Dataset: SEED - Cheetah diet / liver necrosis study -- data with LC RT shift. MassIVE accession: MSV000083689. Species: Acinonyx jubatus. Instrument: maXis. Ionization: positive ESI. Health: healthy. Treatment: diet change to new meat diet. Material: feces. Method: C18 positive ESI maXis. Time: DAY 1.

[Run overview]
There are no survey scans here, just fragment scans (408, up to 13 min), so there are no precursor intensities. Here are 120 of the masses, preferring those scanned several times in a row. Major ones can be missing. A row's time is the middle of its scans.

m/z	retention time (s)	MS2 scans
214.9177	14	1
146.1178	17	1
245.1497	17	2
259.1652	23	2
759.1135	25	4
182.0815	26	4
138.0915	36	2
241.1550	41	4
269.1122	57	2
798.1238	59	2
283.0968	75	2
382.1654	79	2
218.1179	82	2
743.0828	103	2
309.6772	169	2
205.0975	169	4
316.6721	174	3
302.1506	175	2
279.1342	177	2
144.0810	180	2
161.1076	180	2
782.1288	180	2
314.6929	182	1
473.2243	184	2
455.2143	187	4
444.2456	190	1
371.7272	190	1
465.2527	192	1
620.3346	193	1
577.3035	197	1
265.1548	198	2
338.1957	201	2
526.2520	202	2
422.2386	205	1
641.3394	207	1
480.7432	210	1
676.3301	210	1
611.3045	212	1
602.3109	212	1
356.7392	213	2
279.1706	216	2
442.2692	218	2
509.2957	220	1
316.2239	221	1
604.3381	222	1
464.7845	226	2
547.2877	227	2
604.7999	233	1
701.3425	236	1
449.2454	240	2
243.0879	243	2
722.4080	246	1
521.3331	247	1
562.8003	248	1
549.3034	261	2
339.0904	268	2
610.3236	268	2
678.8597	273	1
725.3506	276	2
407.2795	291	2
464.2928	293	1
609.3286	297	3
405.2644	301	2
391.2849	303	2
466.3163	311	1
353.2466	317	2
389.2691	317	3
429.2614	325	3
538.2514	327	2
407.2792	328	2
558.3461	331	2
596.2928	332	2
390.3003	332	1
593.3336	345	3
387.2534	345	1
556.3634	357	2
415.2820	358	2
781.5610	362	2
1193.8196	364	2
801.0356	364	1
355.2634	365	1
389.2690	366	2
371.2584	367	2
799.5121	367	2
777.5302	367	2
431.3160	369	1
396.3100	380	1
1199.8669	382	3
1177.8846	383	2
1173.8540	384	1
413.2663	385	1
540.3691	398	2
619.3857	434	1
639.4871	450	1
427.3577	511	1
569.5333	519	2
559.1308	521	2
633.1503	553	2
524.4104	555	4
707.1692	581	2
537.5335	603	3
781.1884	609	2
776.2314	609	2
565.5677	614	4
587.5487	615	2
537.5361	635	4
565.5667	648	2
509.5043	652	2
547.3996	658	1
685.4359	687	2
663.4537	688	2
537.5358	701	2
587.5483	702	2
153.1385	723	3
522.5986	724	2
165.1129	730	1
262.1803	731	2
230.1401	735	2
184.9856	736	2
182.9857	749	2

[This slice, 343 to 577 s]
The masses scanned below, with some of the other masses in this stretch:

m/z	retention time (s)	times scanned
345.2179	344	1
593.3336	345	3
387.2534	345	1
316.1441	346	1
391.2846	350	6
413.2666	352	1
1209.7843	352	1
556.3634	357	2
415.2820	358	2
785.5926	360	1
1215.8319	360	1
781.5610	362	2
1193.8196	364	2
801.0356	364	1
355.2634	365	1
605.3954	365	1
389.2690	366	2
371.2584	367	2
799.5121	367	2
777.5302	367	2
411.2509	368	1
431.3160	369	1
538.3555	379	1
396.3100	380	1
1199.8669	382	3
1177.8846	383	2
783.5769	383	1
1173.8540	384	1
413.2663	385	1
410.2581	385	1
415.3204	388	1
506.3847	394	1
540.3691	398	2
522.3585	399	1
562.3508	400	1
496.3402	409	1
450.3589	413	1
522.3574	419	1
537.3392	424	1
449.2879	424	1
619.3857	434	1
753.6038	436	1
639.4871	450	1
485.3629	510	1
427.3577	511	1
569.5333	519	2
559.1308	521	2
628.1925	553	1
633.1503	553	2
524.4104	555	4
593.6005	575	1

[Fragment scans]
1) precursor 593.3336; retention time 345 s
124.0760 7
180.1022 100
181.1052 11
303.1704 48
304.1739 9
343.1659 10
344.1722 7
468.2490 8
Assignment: Tentatively Urobilinogen, CCC1=C(C)C(Cc2[nH]c(Cc3[nH]c(CC4NC(=O)C(C)=C4CC)c(C)c3CCC(=O)O)c(CCC(=O)O)c2C)NC1=O (C33H44N4O6, [M+H]+). Likely class: Tetrapyrroles and derivatives.
Chance of each structure for C33H44N4O6 [M+H]+: 0.69 Urobilinogen, CCC1=C(C)C(Cc2[nH]c(Cc3[nH]c(CC4NC(=O)C(C)=C4CC)c(C)c3CCC(=O)O)c(CCC(=O)O)c2C)NC1=O; 0.06 CCC1=C(C)C(Cc2[nH]c(Cc3[nH]c(CC4NC(=O)C(CC)=C4C)c(C)c3CCC(=O)O)c(CCC(=O)O)c2C)NC1=O; 0.25 none of these
Peak formulas, by exact mass: 124.0760 C7H10NO+; 180.1022 C10H14NO2+; 303.1704 C17H23N2O3+; 343.1659 C19H23N2O4+; 468.2490 C26H34N3O5+

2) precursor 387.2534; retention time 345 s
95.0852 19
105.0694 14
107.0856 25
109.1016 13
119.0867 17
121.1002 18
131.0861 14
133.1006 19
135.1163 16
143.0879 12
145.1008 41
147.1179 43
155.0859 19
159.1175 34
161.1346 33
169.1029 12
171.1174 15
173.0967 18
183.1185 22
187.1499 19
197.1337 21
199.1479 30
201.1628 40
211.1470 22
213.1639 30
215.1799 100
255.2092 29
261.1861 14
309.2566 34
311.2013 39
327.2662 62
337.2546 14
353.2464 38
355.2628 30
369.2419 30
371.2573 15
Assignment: Ion formula C24H35O4+; adduct and structure open. Likely class: Steroids and steroid derivatives.
Chance of each structure: 0.13 Bufalin, CC12CCC(O)CC1CCC1C2CCC2(C)C(c3ccc(=O)oc3)CCC12O as [M+H]+; 0.04 3a-7,12-diketo-cholanic-acid, CC(CCC(=O)O)C1CCC2C3C(=O)CC4CC(O)CCC4(C)C3CC(=O)C12C as [M+H-H2O]+; 0.83 none of these
Peak formulas, by exact mass: 95.0852 C7H11+; 105.0694 C8H9+; 107.0856 C8H11+; 109.1016 C8H13+; 119.0867 C9H11+; 131.0861 C10H11+; 133.1006 C10H13+; 135.1163 C10H15+; 145.1008 C11H13+; 147.1179 C11H15+; 155.0859 C12H11+; 159.1175 C12H15+; 171.1174 C13H15+; 173.0967 C12H13O+; 197.1337 C15H17+; 199.1479 C15H19+; 213.1639 C16H21+; 215.1799 C16H23+; 261.1861 C17H25O2+; 311.2013 C21H27O2+; 369.2419 C24H33O3+

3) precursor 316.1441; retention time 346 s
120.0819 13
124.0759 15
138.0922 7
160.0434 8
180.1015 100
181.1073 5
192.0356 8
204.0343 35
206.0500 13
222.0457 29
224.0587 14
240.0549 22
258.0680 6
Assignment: Probably not a sample metabolite as such: calcium adduct ion, CaC13H26NO5+.

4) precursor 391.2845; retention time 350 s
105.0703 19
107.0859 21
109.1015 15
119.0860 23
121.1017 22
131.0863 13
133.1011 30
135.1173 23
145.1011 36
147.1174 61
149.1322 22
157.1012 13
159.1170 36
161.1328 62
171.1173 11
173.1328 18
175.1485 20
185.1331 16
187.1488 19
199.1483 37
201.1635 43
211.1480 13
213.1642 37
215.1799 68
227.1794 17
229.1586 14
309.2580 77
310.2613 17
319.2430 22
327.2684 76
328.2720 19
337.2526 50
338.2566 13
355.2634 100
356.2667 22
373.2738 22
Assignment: [M+H]+ of 12-Ketolithocholic acid (C24H38O4); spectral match. CC(CCC(=O)O)C1CCC2C3CCC4CC(O)CCC4(C)C3CC(=O)C12C Regioisomers cannot be ruled out by MS2.
Peak formulas, by exact mass: 105.0703 C8H9+; 107.0859 C8H11+; 109.1015 C8H13+; 119.0860 C9H11+; 121.1017 C9H13+; 131.0863 C10H11+; 133.1011 C10H13+; 135.1173 C10H15+; 145.1011 C11H13+; 147.1174 C11H15+; 149.1322 C11H17+; 157.1012 C12H13+; 159.1170 C12H15+; 161.1328 C12H17+; 171.1173 C13H15+; 173.1328 C13H17+; 175.1485 C13H19+; 185.1331 C14H17+; 187.1488 C14H19+; 199.1483 C15H19+; 201.1635 C15H21+; 211.1480 C16H19+; 213.1642 C16H21+; 215.1799 C16H23+; 227.1794 C17H23+; 229.1586 C16H21O+; 309.2580 C23H33+; 319.2430 C24H31+; 327.2684 C23H35O+; 337.2526 C24H33O+; 355.2634 C24H35O2+; 373.2738 C24H37O3+

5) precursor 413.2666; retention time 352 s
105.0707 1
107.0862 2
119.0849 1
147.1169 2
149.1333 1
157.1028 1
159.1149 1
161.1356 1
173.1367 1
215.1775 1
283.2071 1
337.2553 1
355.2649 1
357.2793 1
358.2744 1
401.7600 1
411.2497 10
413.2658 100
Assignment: Elutes with scan 4, and together they fit one molecule, C24H38O4, as [M+H]+ there and [M+Na]+ here. So this ion is probably C24H38NaO4+.

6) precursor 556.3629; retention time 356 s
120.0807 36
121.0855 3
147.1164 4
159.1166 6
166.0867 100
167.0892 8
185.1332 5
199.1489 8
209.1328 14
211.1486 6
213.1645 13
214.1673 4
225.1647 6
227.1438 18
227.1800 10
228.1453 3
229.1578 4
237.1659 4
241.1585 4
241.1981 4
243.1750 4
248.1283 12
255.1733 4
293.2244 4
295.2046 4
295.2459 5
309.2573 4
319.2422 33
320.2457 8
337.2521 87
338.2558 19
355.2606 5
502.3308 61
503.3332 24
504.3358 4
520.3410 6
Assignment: [M+H]+ of Phe-CA (C33H49NO6); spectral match. CC(CCC(=O)NC(Cc1ccccc1)C(=O)O)C1CCC2C3C(O)CC4CC(O)CCC4(C)C3CC(O)C12C.
Peak formulas, by exact mass: 120.0807 C8H10N+ phenylalanine immonium; 147.1164 C11H15+; 159.1166 C12H15+; 166.0867 C9H12NO2+ (*NC(Cc1ccccc1)C(=O)O); 185.1332 C14H17+; 199.1489 C15H19+; 209.1328 C16H17+; 211.1486 C16H19+; 213.1645 C16H21+; 225.1647 C17H21+; 227.1438 C16H19O+; 227.1800 C17H23+; 241.1585 C17H21O+; 243.1750 C17H23O+; 248.1283 C14H18NO3+ (*C(C)CCC(=O)NC(Cc1ccccc1)C(=O)O); 309.2573 C23H33+; 319.2422 C24H31+; 337.2521 C24H33O+; 502.3308 C33H44NO3+; 520.3410 C33H46NO4+

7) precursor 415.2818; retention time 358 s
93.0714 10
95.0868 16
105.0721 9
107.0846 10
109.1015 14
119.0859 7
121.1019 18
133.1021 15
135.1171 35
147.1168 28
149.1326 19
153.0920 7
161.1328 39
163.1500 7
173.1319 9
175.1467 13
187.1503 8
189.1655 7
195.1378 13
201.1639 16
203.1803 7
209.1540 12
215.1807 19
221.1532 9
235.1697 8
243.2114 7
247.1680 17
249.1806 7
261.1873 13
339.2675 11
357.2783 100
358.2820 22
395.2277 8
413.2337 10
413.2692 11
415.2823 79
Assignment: Ion formula C24H40NaO4+; adduct and structure open. Possibly formed in the source.
Peak formulas, by exact mass: 109.1015 C8H13+; 119.0859 C9H11+; 121.1019 C9H13+; 133.1021 C10H13+; 135.1171 C10H15+; 147.1168 C11H15+; 149.1326 C11H17+; 153.0920 C9H13O2+; 161.1328 C12H17+; 173.1319 C13H17+; 195.1378 C12H19O2+; 201.1639 C15H21+; 203.1803 C15H23+; 209.1540 C13H21O2+; 215.1807 C16H23+; 221.1532 C14H21O2+; 235.1697 C15H23O2+; 243.2114 C18H27+; 247.1680 C14H24NaO2+; 339.2675 C22H36NaO+; 415.2823 C24H40NaO4+ precursor

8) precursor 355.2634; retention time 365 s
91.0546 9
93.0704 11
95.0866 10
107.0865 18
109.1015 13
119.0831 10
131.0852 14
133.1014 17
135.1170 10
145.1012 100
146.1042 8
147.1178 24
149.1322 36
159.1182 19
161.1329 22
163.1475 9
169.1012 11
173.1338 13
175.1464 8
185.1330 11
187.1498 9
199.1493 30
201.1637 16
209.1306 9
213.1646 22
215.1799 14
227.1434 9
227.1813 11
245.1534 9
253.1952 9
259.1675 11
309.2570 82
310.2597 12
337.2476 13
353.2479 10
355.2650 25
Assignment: Ion formula C24H35O2+; adduct and structure open. Likely class: Steroids and steroid derivatives. Possibly formed in the source.
Peak formulas, by exact mass: 91.0546 C7H7+; 93.0704 C7H9+; 95.0866 C7H11+; 107.0865 C8H11+; 109.1015 C8H13+; 131.0852 C10H11+; 133.1014 C10H13+; 135.1170 C10H15+; 145.1012 C11H13+; 147.1178 C11H15+; 149.1322 C11H17+; 161.1329 C12H17+; 163.1475 C12H19+; 169.1012 C13H13+; 173.1338 C13H17+; 185.1330 C14H17+; 199.1493 C15H19+; 201.1637 C15H21+; 213.1646 C16H21+; 215.1799 C16H23+; 227.1434 C16H19O+; 245.1534 C16H21O2+; 253.1952 C19H25+; 355.2650 C24H35O2+ precursor

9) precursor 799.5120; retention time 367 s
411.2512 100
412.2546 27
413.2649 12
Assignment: Ion formula C48H72NaO8+; adduct and structure open. Likely class: Steroids and steroid derivatives.
Peak formulas, by exact mass: 411.2512 C24H36NaO4+

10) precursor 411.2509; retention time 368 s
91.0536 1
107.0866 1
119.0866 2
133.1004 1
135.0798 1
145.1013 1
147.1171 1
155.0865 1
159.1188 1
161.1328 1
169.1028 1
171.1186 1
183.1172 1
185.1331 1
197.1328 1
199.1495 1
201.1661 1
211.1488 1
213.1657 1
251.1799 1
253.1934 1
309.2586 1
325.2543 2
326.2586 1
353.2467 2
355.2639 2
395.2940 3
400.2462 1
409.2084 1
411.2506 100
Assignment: Ion C24H36NaO4+, likely [M+Na]+ of C24H36O4; structure open. Likely class: Steroids and steroid derivatives.
Chance of each structure for C24H36O4 [M+Na]+: 0.39 3,12-Diketocholanic acid, CC(CCC(=O)O)C1CCC2C3CCC4CC(=O)CCC4(C)C3CC(=O)C12C; 0.16 7alpha-hydroxy-3-oxochol-4-en-24-oate, CC(CCC(=O)O)C1CCC2C3C(O)CC4=CC(=O)CCC4(C)C3CCC12C; 0.08 3,6-Diketocholanic acid, CC(CCC(=O)O)C1CCC2C3CC(=O)C4CC(=O)CCC4(C)C3CCC12C; 0.05 CC(CCC(=O)O)C1CC(=O)C2=C3CCC4CC(O)CCC4(C)C3CCC21C; 0.32 none of these
Peak formulas, by exact mass: 91.0536 C7H7+; 107.0866 C8H11+; 119.0866 C9H11+; 135.0798 C9H11O+; 145.1013 C11H13+; 147.1171 C11H15+; 155.0865 C12H11+; 161.1328 C12H17+; 183.1172 C14H15+; 185.1331 C14H17+; 197.1328 C15H17+; 199.1495 C15H19+; 211.1488 C16H19+; 251.1799 C19H23+; 309.2586 C23H33+; 325.2543 C23H33O+; 353.2467 C22H34NaO2+; 411.2506 C24H36NaO4+ precursor

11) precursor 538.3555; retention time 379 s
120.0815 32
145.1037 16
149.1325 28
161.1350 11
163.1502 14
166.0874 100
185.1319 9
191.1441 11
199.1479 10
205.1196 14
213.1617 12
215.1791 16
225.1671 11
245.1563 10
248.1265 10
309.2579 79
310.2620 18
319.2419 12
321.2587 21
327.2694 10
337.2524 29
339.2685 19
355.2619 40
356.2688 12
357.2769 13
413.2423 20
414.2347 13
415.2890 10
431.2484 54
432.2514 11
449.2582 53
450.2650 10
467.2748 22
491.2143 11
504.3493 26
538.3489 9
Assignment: Tentative composition C33H48NO5+. A better scan would help confirm this.
Chance of each structure for C33H47NO5 [M+H]+: 0.12 CC(CCC(=O)NC(Cc1ccccc1)C(=O)O)C1CCC2C3CCC4CC(=O)CCC4(C)C3CC(O)C12C (in silico); 0.04 7-oxophenylalaninolithocholic acid, CC(CCC(=O)NC(Cc1ccccc1)C(=O)O)C1CCC2C3C(=O)CC4CC(O)CCC4(C)C3CCC12C; 0.84 none of these
Peak formulas, by exact mass: 120.0815 C8H10N+; 149.1325 C11H17+; 166.0874 C9H12NO2+; 185.1319 C14H17+; 191.1441 C13H19O+; 199.1479 C15H19+; 215.1791 C16H23+; 309.2579 C23H33+; 319.2419 C24H31+; 321.2587 C24H33+; 327.2694 C23H35O+; 337.2524 C24H33O+; 339.2685 C24H35O+; 415.2890 C29H37NO+•; 449.2582 C28H35NO4+•; 450.2650 C28H36NO4+; 538.3489 C33H48NO5+ precursor

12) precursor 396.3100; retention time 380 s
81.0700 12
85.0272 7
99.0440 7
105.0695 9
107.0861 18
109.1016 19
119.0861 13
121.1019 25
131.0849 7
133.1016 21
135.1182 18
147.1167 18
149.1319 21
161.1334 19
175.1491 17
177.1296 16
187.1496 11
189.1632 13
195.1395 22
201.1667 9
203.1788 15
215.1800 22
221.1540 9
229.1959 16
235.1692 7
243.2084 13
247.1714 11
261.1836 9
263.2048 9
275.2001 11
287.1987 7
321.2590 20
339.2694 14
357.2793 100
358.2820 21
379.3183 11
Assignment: Tentative composition C23H42NO4+.

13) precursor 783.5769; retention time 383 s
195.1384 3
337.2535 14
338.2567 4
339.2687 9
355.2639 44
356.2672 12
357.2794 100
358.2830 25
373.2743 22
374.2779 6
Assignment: Tentatively CC(CCC(=O)O)C1CCC2C3C(O)CC4CC(OC(=O)CCC(C)C5CCC6C7C(O)CC8CC(O)CCC8(C)C7CC(O)C56C)CCC4(C)C3CCC12C or a related isomer (C48H78O8, [M+H]+).
Chance of each structure for C48H78O8 [M+H]+: 0.38 CC(CCC(=O)O)C1CCC2C3C(O)CC4CC(OC(=O)CCC(C)C5CCC6C7C(O)CC8CC(O)CCC8(C)C7CC(O)C56C)CCC4(C)C3CCC12C; 0.10 CC(CCC(=O)OC1CCC2(C)C(C1)CC(O)C1C2CC(O)C2(C)C(C(C)CCC(=O)O)CCC12)C1CCC2C3CCC4CC(O)CCC4(C)C3CC(O)C12C; 0.07 CC(CCC(=O)OC1CCC2(C)C(C1)CC(O)C1C2CC(O)C2(C)C(C(C)CCC(=O)O)CCC12)C1CCC2C3C(O)CC4CC(O)CCC4(C)C3CCC12C; 0.45 none of these
Peak formulas, by exact mass: 337.2535 C24H33O+; 339.2687 C24H35O+; 355.2639 C24H35O2+; 357.2794 C24H37O2+; 373.2743 C24H37O3+

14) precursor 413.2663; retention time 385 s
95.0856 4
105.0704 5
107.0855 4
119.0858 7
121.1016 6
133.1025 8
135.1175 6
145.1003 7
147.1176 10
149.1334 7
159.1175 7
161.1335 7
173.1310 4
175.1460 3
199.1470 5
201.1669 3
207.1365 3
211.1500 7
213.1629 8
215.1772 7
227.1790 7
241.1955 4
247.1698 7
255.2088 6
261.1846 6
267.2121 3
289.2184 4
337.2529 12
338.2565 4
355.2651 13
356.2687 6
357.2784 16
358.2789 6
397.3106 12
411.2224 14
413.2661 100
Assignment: Ion C24H38NaO4+, likely [M+Na]+ of C24H38O4; structure open. Likely class: Steroids and steroid derivatives.
Peak formulas, by exact mass: 95.0856 C7H11+; 105.0704 C8H9+; 107.0855 C8H11+; 119.0858 C9H11+; 121.1016 C9H13+; 135.1175 C10H15+; 147.1176 C11H15+; 149.1334 C11H17+; 159.1175 C12H15+; 161.1335 C12H17+; 207.1365 C11H20NaO2+; 227.1790 C17H23+; 241.1955 C18H25+; 247.1698 C16H23O2+; 261.1846 C17H25O2+; 267.2121 C20H27+; 337.2529 C24H33O+; 355.2651 C24H35O2+; 413.2661 C24H38NaO4+ precursor

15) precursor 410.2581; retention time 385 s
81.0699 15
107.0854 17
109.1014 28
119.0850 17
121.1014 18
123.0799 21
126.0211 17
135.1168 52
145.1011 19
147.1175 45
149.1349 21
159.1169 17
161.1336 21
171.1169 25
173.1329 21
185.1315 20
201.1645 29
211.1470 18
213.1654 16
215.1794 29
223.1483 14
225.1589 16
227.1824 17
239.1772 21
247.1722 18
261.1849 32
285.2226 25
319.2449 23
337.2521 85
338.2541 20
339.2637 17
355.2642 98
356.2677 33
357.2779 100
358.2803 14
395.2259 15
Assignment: Fragments with one fitting formula: 173.1329 C13H17+, 171.1169 C13H15+, 159.1169 C12H15+, 147.1175 C11H15+, 145.1011 C11H13+, 135.1168 C10H15+, 121.1014 C9H13+, 109.1014 C8H13+, 107.0854 C8H11+, 81.0699 C6H9+.

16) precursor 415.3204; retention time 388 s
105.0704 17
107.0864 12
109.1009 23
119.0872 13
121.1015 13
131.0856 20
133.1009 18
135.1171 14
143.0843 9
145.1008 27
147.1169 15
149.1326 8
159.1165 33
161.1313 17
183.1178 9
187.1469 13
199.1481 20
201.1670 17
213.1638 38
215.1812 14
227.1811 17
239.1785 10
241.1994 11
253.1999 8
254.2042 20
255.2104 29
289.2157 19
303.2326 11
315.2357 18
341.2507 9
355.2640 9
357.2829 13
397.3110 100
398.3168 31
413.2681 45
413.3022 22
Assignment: Likely trihydroxycholestanoic acid, CC(CCCC(C)C1CCC2C3C(O)CC4CC(O)CCC4(C)C3CC(O)C12C)C(=O)O or a close isomer (C27H46O5, [M+H-2H2O]+).
Chance of each structure for C27H46O5 [M+H-2H2O]+: 0.21 trihydroxycholestanoic acid, CC(CCCC(C)C1CCC2C3C(O)CC4CC(O)CCC4(C)C3CC(O)C12C)C(=O)O; 0.06 CC(CCCC(C)C1CC(O)C2C3C(O)CC4CC(O)CCC4(C)C3CCC12C)C(=O)O; 0.04 CCC1C(O)C2C(CC(O)C3(C)C(C(C)CC(C)C(=O)O)CCC23)C2(C)CCC(O)CC12; 0.69 none of these
Peak formulas, by exact mass: 105.0704 C8H9+; 107.0864 C8H11+; 109.1009 C8H13+; 121.1015 C9H13+; 131.0856 C10H11+; 133.1009 C10H13+; 135.1171 C10H15+; 145.1008 C11H13+; 147.1169 C11H15+; 149.1326 C11H17+; 159.1165 C12H15+; 183.1178 C14H15+; 199.1481 C15H19+; 213.1638 C16H21+; 254.2042 C19H26+•; 255.2104 C19H27+; 289.2157 C19H29O2+; 303.2326 C20H31O2+; 355.2640 C24H35O2+; 397.3110 C27H41O2+

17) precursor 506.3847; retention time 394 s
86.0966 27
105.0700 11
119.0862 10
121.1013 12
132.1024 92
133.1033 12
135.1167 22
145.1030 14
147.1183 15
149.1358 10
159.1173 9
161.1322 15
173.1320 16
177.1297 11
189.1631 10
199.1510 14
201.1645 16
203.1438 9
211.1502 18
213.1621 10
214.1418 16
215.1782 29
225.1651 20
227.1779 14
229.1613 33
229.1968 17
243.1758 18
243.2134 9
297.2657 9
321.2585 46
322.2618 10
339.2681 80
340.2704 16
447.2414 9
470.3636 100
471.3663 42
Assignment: Likely leucinodeoxycholic acid, CC(C)CC(NC(=O)CCC(C)C1CCC2C3CCC4CC(O)CCC4(C)C3CC(O)C12C)C(=O)O or a close isomer (C30H51NO5, [M+H]+).

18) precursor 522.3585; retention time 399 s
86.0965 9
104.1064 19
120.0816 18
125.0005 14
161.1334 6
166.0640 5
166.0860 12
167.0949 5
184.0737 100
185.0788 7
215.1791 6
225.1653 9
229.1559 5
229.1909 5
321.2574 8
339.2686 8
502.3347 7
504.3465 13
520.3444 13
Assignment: Fragments with one fitting formula: 161.1334 C12H17+, 120.0816 C8H10N+, 86.0965 C5H12N+. Commonly read as 120.0816 (phenylalanine immonium), though other structures fit.

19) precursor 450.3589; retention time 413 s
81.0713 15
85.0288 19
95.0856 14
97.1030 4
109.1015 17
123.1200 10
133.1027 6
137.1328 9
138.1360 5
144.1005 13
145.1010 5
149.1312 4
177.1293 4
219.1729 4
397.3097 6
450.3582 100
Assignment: Ion formula C27H48NO4+; adduct and structure open. A better scan would help confirm this.
Peak formulas, by exact mass: 85.0288 C4H5O2+; 95.0856 C7H11+; 109.1015 C8H13+; 137.1328 C10H17+; 397.3097 C27H41O2+; 450.3582 C27H48NO4+ precursor

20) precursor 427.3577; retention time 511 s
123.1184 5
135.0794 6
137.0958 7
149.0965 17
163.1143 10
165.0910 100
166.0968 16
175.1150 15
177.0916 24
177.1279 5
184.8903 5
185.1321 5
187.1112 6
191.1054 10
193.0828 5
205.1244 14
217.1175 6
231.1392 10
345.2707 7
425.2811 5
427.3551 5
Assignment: Ion C29H47O2+, likely [M+H]+ of C29H46O2; structure open. Likely class: Prenol lipids. A better scan would help confirm this.
Peak formulas, by exact mass: 137.0958 C9H13O+; 149.0965 C10H13O+; 165.0910 C10H13O2+; 177.0916 C11H13O2+; 177.1279 C12H17O+; 185.1321 C14H17+; 187.1112 C13H15O+; 231.1392 C15H19O2+; 427.3551 C29H47O2+ precursor

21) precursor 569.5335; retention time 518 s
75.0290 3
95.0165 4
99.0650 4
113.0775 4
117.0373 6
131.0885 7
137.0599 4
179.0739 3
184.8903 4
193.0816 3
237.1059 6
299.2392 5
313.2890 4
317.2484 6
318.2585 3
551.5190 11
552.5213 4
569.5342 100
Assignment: Reads as inorganic or metal-containing ion. A better scan would help confirm this.

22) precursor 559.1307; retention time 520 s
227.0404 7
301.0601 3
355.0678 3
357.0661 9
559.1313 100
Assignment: Reads as siloxane background ion. A better scan would help confirm this.

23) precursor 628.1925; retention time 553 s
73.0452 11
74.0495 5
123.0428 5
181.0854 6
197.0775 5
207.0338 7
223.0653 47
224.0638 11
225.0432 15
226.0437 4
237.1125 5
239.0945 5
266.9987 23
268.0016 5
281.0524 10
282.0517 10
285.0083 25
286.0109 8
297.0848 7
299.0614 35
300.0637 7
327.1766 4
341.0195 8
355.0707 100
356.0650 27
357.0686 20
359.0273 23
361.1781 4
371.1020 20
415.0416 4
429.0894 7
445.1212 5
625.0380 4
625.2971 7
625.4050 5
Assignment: Reads as siloxane background ion.

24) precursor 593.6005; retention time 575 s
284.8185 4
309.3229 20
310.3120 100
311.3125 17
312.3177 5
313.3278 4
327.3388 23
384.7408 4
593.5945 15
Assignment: Ranked ion formulas (unconfirmed): C38H77N2O2+, score 0.23.

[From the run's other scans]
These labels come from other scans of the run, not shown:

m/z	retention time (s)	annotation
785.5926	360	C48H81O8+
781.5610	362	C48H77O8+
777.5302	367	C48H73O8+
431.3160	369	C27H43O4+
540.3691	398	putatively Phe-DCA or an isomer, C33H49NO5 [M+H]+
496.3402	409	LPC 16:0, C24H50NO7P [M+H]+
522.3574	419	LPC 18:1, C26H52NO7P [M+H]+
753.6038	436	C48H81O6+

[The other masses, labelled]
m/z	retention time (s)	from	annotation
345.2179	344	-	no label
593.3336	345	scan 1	tentatively Urobilinogen, C33H44N4O6 [M+H]+
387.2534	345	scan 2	C24H35O4+
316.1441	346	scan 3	probably a calcium adduct ion
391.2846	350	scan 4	putatively 12-Ketolithocholic acid, C24H38O4 [M+H]+
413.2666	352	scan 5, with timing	probably [M+Na]+ of the molecule that gives 391.2846 (putatively 12-Ketolithocholic acid)
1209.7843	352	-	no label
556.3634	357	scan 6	putatively Phe-CA, C33H49NO6 [M+H]+
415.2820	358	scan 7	C24H40NaO4+
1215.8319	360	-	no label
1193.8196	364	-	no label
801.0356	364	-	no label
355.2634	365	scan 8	C24H35O2+
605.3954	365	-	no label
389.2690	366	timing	probably [M+H]+ of the molecule that gives 411.2509 (C24H36O4)
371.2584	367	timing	probably [M+H-H2O]+ of the molecule that gives 411.2509 (C24H36O4)
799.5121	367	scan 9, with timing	probably [2M+Na]+ of the molecule that gives 411.2509 (C24H36O4)
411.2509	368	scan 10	probably C24H36O4 [M+Na]+
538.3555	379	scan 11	tentatively C33H48NO5+
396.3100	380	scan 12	tentatively C23H42NO4+
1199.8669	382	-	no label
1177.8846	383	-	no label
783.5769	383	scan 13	tentatively CC(CCC(=O)O)C1CCC2C3C(O)CC4CC(OC(=O)CCC(C)C5CCC6C7C(O)CC8CC(O)CCC8(C)C7CC(O)C56C)CCC4(C)C3CCC12C or an isomer, C48H78O8 [M+H]+
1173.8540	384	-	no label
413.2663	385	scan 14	probably C24H38O4 [M+Na]+
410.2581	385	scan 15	no label
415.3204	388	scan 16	likely trihydroxycholestanoic acid or an isomer, C27H46O5 [M+H-2H2O]+
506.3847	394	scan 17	likely leucinodeoxycholic acid or an isomer, C30H51NO5 [M+H]+
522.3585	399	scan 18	no label
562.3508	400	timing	probably [M+Na]+ of the molecule that gives 540.3691 (putatively Phe-DCA or an isomer)
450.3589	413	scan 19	probably C27H48NO4+
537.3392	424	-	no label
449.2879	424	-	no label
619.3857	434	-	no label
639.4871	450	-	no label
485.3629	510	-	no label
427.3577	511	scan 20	probably C29H46O2 [M+H]+
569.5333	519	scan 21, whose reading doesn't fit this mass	no label
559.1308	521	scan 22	probably a siloxane background ion
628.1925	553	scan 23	probably a siloxane background ion
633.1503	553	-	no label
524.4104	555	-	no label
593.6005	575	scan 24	no label

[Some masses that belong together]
- At 350 s, 2 masses probably come from one molecule, putatively 12-Ketolithocholic acid (C24H38O4): 391.2846 [M+H]+ and 413.2666 [M+Na]+.
- At 368 s, 4 masses probably come from one molecule, C24H36O4: 411.2509 [M+Na]+, 389.2690 [M+H]+, 371.2584 [M+H-H2O]+ and 799.5121 [2M+Na]+.
- At 398 s, 2 masses probably come from one molecule, putatively Phe-DCA or an isomer (C33H49NO5): 540.3691 [M+H]+ and 562.3508 [M+Na]+.